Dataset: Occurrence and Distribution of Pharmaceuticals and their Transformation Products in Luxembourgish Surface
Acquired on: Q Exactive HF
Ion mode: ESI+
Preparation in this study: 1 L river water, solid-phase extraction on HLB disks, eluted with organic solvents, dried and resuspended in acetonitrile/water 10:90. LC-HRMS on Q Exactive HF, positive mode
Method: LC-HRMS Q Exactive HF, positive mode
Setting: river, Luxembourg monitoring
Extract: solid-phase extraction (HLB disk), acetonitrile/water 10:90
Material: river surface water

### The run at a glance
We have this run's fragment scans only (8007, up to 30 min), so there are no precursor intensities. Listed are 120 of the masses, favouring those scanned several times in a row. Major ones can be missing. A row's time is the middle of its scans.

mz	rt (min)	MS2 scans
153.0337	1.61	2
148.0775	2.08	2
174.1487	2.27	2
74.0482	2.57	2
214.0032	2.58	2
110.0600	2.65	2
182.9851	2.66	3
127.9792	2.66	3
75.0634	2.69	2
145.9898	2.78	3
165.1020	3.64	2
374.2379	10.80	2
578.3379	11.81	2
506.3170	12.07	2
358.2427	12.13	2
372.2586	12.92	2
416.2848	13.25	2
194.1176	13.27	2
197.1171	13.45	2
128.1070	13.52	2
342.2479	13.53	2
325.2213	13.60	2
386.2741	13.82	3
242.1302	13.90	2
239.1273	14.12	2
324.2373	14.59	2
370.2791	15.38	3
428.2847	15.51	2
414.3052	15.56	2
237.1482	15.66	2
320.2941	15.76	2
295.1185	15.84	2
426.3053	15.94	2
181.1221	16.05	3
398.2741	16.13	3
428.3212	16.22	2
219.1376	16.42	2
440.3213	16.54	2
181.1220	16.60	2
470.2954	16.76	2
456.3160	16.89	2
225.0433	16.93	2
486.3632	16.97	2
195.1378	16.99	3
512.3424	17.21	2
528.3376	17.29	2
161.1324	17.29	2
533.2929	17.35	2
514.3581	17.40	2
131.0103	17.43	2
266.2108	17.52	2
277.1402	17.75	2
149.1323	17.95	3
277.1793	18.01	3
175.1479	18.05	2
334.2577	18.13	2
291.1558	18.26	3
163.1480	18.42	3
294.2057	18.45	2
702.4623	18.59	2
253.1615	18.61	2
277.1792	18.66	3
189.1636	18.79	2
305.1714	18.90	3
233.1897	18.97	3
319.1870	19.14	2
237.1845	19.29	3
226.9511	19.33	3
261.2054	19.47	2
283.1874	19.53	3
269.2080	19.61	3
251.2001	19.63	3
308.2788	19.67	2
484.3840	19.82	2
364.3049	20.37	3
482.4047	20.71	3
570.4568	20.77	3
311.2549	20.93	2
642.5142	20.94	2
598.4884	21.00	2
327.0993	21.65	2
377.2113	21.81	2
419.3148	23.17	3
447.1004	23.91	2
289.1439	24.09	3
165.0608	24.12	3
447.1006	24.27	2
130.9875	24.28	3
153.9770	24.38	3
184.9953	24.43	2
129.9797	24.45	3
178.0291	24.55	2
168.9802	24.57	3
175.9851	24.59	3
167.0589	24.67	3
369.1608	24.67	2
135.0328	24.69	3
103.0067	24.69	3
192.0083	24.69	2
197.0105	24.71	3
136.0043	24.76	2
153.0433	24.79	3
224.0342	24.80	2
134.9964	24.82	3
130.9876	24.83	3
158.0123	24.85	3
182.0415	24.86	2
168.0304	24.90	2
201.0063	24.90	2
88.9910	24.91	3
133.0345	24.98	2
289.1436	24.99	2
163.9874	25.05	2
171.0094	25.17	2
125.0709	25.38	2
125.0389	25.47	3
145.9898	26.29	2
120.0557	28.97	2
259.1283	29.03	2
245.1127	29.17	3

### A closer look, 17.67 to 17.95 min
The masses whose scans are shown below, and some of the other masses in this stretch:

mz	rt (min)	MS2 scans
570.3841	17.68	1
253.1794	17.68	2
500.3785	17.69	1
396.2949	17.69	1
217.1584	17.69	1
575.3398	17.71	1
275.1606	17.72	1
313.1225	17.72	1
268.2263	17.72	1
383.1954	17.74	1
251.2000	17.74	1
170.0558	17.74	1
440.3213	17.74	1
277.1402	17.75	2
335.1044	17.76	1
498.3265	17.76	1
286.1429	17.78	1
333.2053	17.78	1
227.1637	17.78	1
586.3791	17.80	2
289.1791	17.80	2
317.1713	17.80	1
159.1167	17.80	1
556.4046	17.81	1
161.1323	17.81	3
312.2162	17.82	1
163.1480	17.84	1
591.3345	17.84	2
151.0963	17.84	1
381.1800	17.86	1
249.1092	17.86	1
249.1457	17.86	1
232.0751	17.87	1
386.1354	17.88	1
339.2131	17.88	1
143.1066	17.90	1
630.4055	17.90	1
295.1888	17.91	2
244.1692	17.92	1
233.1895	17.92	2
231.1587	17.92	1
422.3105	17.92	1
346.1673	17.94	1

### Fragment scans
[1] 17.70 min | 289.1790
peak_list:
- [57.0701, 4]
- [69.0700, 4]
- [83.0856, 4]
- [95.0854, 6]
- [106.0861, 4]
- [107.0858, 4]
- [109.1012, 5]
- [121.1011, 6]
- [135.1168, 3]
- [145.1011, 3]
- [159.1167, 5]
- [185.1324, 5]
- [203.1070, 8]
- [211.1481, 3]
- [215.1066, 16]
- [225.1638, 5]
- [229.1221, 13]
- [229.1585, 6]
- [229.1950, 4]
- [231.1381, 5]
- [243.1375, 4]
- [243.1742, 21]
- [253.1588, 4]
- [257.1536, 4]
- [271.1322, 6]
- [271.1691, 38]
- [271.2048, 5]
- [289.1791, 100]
Ion formula C18H25O3+; adduct and structure open.

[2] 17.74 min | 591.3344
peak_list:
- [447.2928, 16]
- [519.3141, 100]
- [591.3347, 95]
Ion formula probably C27H52NaO12+.

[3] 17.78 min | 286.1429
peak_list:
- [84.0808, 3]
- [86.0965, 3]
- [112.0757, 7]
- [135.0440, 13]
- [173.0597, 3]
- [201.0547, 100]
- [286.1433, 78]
Fragment formulas: 201.0547 C12H9O3+, 135.0440 C8H7O2+, 112.0757 C6H10NO+. Putatively Piperine (C17H19NO3, [M+H]+): O=C(C=CC=Cc1ccc2c(c1)OCO2)N1CCCCC1

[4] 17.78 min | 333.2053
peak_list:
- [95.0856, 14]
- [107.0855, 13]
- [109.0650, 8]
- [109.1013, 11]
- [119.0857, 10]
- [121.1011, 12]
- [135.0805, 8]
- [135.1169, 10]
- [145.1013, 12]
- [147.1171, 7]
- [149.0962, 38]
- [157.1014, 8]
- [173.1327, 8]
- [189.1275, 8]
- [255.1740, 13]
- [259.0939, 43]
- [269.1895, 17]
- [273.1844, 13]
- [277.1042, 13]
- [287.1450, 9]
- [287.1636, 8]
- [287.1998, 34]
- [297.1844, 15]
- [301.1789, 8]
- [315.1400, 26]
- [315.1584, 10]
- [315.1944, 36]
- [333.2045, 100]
Neutral losses: H2O to 315.1944, 2 H2O to 297.1844, CH2O2 to 287.1998, CH2O2 + H2O to 269.1895. Fragments: 315.1944 C20H27O3+, 297.1844 C20H25O2+, 287.1998 C19H27O2+, 269.1895 C19H25O+, 149.0962 C10H13O+, 95.0856 C7H11+. Ion formula C20H29O4+; adduct and structure open.

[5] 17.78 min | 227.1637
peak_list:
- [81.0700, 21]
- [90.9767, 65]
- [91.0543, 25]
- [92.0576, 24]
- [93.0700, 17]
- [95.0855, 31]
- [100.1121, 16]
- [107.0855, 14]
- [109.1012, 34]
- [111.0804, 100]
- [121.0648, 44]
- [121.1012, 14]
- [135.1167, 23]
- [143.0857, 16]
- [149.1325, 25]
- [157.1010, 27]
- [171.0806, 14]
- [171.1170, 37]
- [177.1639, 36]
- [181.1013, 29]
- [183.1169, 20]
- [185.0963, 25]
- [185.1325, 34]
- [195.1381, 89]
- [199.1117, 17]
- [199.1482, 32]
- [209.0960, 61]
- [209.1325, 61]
Neutral losses: CH4O to 195.1381. Assigned ions: 195.1381 C12H19O2+, 121.0648 C8H9O+, 111.0804 C7H11O+, 109.1012 C8H13+. C13H23O3+; most likely C13H22O3 as [M+H]+. No structure assigned.
Ranked candidates for C13H22O3 [M+H]+: Methyl dihydrojasmonate, CCCCCC1C(=O)CCC1CC(=O)OC 0.14; none of these 0.86

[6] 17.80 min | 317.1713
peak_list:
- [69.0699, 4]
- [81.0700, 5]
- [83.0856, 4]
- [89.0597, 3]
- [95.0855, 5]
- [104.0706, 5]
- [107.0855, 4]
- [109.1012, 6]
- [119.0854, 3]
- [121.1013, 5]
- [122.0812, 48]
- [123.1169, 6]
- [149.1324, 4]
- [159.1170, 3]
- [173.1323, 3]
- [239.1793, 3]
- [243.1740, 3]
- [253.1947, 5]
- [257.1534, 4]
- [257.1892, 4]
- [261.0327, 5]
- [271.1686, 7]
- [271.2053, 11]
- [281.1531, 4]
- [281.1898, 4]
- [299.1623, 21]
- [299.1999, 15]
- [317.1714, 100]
Neutral losses: H2O to 299.1623. Ion formula probably C17H26NaO4+. This scan alone may not settle the call.

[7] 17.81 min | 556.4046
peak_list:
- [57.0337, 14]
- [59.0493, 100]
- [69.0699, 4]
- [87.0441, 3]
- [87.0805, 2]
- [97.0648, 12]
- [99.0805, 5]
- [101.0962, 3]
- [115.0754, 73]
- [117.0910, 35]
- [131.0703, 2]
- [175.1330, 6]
Fragments: 115.0754 C6H11O2+, 59.0493 C3H7O+. C27H58NO10+; most likely C27H54O10 as [M+NH4]+. No structure assigned. Class: Organooxygen compounds.
Ranked candidates for C27H54O10 [M+NH4]+: CC(O)COC(C)COC(C)COC(C)COC(C)COC(C)COC(C)COC(C)COCC1CO1 (in silico) 0.11; CC(CO)OCC(C)OCC(C)OCC(C)OCC(C)OCC(C)OCC(C)OCC(C)OCC1CO1 (in silico) 0.03; none of these 0.86

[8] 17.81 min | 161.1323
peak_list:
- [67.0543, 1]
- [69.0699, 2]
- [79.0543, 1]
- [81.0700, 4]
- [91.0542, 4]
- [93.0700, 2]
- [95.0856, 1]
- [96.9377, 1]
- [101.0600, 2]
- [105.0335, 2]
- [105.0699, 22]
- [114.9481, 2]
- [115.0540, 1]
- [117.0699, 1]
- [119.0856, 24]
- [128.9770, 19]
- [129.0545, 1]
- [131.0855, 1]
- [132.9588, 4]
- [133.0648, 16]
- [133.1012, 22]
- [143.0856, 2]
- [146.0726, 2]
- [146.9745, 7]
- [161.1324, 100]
Fragments: 133.1012 C10H13+, 119.0856 C9H11+, 105.0699 C8H9+, 91.0542 C7H7+. Ion formula C12H17+; adduct and structure open.
Ranked candidates for C12H18O [M+H-H2O]+: 1-ethenyl-2-methyl-5-prop-1-en-2-ylcyclohex-2-en-1-ol, C=CC1(O)CC(C(=C)C)CC=C1C 0.06; 3-(6,6-dimethyl-2-bicyclo[3.1.1]hept-2-enyl)prop-2-en-1-ol, CC1(C)C2CC=C(C=CCO)C1C2 0.04; none of these 0.90

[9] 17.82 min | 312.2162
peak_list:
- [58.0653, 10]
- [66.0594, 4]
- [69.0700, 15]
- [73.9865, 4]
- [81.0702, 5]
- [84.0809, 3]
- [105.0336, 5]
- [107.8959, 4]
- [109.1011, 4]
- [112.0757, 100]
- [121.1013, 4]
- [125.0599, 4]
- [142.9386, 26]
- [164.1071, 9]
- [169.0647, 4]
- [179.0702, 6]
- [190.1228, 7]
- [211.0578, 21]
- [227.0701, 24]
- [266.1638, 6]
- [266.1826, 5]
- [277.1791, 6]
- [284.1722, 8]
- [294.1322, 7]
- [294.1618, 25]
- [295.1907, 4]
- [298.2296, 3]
Ion formula probably C17H30NO4+.

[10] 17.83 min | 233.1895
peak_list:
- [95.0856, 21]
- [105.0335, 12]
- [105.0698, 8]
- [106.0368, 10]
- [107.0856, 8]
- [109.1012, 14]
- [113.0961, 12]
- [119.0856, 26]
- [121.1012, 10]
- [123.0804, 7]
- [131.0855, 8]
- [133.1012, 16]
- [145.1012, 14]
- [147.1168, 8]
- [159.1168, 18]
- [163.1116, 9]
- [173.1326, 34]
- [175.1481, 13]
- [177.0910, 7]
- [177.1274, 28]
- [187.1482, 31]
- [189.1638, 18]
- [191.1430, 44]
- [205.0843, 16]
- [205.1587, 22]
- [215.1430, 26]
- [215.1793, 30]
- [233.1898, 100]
Assigned ions: 191.1430 C13H19O+, 187.1482 C14H19+, 173.1326 C13H17+. Ion formula C16H25O+; adduct and structure open.

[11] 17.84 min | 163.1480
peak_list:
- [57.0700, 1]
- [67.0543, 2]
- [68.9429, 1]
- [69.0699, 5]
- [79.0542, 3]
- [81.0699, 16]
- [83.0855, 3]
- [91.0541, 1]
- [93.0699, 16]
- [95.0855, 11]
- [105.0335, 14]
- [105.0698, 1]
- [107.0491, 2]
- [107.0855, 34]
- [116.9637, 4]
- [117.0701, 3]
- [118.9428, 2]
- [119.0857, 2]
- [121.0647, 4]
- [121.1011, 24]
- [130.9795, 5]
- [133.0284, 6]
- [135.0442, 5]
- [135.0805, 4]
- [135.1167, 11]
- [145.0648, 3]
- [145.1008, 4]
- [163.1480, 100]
Fragment formulas: 121.1011 C9H13+, 107.0855 C8H11+, 93.0699 C7H9+, 81.0699 C6H9+. Ion formula C12H19+; adduct and structure open.

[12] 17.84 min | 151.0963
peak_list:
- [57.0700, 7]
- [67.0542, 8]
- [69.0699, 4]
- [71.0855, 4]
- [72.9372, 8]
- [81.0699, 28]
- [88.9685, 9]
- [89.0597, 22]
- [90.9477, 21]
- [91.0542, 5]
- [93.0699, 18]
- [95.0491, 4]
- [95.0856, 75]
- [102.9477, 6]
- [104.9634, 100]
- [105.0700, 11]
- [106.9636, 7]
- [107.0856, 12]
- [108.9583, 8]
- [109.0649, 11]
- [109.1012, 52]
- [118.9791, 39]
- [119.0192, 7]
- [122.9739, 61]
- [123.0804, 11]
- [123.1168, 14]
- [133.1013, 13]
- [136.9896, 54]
Peaks explained: 89.0597 C4H9O2+, 67.0542 C5H7+, 57.0700 C4H9+. C6H15O4+; most likely C6H14O4 as [M+H]+. No structure assigned. Some main peaks are unassigned, so the spectrum may be mixed.

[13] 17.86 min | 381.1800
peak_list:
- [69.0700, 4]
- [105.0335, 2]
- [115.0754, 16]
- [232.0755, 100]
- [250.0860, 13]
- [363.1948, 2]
Peaks explained: 250.0860 C16H12NO2+, 232.0755 C16H10NO+, 115.0754 C6H11O2+. C22H25N2O4+; most likely C22H21NO4 as [M+NH4]+. No structure assigned. Class: Benzene and substituted derivatives.
Ranked candidates for C22H21NO4 [M+NH4]+: CCC(COC(=O)C(C#N)=C(c1ccccc1)c1ccccc1)CC(=O)O 0.35; N#CC(C(=O)OCCCCCC(=O)O)=C(c1ccccc1)c1ccccc1 (in silico) 0.13; none of these 0.52

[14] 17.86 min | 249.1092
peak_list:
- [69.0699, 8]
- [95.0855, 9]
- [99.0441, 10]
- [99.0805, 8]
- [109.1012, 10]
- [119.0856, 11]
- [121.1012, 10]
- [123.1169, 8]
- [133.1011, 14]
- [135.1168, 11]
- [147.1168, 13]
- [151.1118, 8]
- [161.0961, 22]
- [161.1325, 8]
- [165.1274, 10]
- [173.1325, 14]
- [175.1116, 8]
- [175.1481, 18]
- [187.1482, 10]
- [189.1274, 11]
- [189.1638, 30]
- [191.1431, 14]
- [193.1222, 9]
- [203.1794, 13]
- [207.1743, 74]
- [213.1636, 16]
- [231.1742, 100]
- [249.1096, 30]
Ion formula probably C12H18NaO4+. This ion alone may not settle the call.

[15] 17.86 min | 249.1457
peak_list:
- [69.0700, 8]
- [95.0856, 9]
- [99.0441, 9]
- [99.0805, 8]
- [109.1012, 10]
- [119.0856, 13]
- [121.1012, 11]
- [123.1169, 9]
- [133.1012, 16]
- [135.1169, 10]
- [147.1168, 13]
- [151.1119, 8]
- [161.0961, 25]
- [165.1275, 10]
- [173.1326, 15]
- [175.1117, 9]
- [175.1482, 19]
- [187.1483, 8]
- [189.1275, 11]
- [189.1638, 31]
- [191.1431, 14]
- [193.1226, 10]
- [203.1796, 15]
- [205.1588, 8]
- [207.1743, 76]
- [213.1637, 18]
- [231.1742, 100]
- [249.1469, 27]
Appears at about the same time as scan 5, and together they fit one molecule, C13H22O3, as [M+H]+ there and [M+Na]+ here. The ion is then C13H22NaO3+.

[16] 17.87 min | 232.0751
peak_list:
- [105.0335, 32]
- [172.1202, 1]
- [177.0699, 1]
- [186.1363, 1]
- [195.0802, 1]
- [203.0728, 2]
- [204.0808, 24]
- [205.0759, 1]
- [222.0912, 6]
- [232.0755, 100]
Neutral losses: CO to 204.0808. Likely 2-Cyano-3,3-diphenylacrylic acid, N#CC(C(=O)O)=C(c1ccccc1)c1ccccc1 (C16H11NO2, [M+H-H2O]+).
Ranked candidates for C16H11NO2 [M+H-H2O]+: 2-Cyano-3,3-diphenylacrylic acid, N#CC(C(=O)O)=C(c1ccccc1)c1ccccc1 0.80; none of these 0.20

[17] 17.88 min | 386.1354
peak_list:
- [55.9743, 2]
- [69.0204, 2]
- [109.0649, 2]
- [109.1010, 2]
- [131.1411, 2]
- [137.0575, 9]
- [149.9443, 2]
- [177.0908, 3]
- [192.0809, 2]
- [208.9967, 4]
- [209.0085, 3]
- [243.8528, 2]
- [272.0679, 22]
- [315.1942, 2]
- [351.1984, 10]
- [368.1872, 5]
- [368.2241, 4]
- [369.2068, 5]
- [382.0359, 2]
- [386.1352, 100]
Elutes with scan 13, and together they fit one molecule, C22H21NO4, as [M+NH4]+ there and [M+Na]+ here. The ion is then C22H21NNaO4+.

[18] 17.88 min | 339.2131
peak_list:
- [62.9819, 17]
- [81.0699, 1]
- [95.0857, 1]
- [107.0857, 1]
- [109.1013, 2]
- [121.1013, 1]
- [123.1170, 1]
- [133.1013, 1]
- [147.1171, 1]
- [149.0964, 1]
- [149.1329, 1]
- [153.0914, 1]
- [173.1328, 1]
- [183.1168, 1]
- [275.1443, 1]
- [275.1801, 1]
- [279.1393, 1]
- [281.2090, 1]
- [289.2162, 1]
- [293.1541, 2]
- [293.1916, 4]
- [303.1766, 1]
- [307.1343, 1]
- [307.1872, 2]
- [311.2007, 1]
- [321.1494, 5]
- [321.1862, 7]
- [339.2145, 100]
Neutral losses: CH4O to 307.1872. Small ions: 133.1013 C10H13+, 109.1013 C8H13+, 107.0857 C8H11+, 95.0857 C7H11+, 81.0699 C6H9+. Formula: undetermined. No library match.

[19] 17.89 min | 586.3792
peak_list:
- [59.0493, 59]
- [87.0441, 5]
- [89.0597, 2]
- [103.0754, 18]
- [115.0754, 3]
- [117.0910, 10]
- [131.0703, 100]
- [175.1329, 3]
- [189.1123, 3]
Fragment formulas: 131.0703 C6H11O3+, 103.0754 C5H11O2+, 59.0493 C3H7O+. C27H56NO12+; most likely C27H52O12 as [M+NH4]+. No structure assigned.

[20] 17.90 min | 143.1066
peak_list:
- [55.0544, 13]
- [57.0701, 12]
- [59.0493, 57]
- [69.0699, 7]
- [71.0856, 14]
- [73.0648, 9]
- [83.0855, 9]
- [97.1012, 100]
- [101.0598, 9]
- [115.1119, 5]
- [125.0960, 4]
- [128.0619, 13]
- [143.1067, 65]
Assigned product ions: 97.1012 C7H13+, 71.0856 C5H11+, 59.0493 C3H7O+, 55.0544 C4H7+. Ion formula C8H15O2+; adduct and structure open.

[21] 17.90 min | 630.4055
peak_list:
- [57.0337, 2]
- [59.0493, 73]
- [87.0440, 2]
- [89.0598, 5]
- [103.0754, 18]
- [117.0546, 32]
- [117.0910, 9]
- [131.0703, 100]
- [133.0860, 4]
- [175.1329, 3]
Peaks explained: 131.0703 C6H11O3+, 117.0546 C5H9O3+, 103.0754 C5H11O2+, 59.0493 C3H7O+. C29H60NO13+; most likely C29H56O13 as [M+NH4]+. No structure assigned.

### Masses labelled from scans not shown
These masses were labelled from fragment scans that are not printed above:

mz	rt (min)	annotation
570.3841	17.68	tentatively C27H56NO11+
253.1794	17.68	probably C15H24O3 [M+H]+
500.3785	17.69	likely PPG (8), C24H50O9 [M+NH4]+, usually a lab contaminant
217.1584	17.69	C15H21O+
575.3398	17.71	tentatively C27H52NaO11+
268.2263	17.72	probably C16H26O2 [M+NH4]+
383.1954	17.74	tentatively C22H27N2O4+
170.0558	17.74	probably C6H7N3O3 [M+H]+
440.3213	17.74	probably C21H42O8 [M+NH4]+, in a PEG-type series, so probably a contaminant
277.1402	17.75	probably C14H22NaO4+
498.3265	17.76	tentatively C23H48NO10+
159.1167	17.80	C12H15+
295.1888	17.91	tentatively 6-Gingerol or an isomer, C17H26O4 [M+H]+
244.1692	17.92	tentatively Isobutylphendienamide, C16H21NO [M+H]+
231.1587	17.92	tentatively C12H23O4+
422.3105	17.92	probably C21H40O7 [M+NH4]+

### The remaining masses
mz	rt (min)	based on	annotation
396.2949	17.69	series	probably an ethoxylated polymer, one of a series with steps of C2H4O
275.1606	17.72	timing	probably [M+Na]+ of the molecule that gives 253.1794 (C15H24O3)
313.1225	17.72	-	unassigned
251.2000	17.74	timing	probably [M+H]+ of the molecule that gives 268.2263 (C16H26O2)
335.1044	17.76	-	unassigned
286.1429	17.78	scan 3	putatively Piperine, C17H19NO3 [M+H]+
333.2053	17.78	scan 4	C20H29O4+
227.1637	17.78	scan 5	probably C13H22O3 [M+H]+
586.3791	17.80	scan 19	probably C27H52O12 [M+NH4]+
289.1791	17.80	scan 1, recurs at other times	C18H25O3+ (perhaps background, or a peak's tail)
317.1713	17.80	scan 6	tentatively C17H26NaO4+
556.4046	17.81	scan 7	probably C27H54O10 [M+NH4]+
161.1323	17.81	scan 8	C12H17+
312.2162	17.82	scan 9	tentatively C17H30NO4+
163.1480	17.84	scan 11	C12H19+
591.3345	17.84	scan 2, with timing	probably [M+Na]+ of the molecule that gives 586.3791 (C27H52O12)
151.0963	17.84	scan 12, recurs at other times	probably C6H14O4 [M+H]+ (the spectrum may be mixed) (perhaps background, or a peak's tail)
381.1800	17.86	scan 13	probably C22H21NO4 [M+NH4]+
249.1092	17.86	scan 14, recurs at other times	tentatively C12H18NaO4+ (perhaps background, or a peak's tail)
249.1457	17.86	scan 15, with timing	probably [M+Na]+ of the molecule that gives 227.1637 (C13H22O3)
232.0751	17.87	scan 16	likely 2-Cyano-3,3-diphenylacrylic acid, C16H11NO2 [M+H-H2O]+
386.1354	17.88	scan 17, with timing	probably [M+Na]+ of the molecule that gives 381.1800 (C22H21NO4)
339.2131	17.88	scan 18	unassigned
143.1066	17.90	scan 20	C8H15O2+
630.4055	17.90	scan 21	probably C29H56O13 [M+NH4]+
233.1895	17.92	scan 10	C16H25O+
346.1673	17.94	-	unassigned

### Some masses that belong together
- At 17.68 min, 2 masses probably come from one molecule, C15H24O3: 253.1794 [M+H]+ and 275.1606 [M+Na]+.
- At 17.72 min, 2 masses probably come from one molecule, C16H26O2: 268.2263 [M+NH4]+ and 251.2000 [M+H]+.
- At 17.78 min, 2 masses probably come from one molecule, C13H22O3: 227.1637 [M+H]+ and 249.1457 [M+Na]+.
- At 17.80 min, 2 masses probably come from one molecule, C27H52O12: 586.3791 [M+NH4]+ and 591.3345 [M+Na]+.
- At 17.86 min, 2 masses probably come from one molecule, C22H21NO4: 381.1800 [M+NH4]+ and 386.1354 [M+Na]+.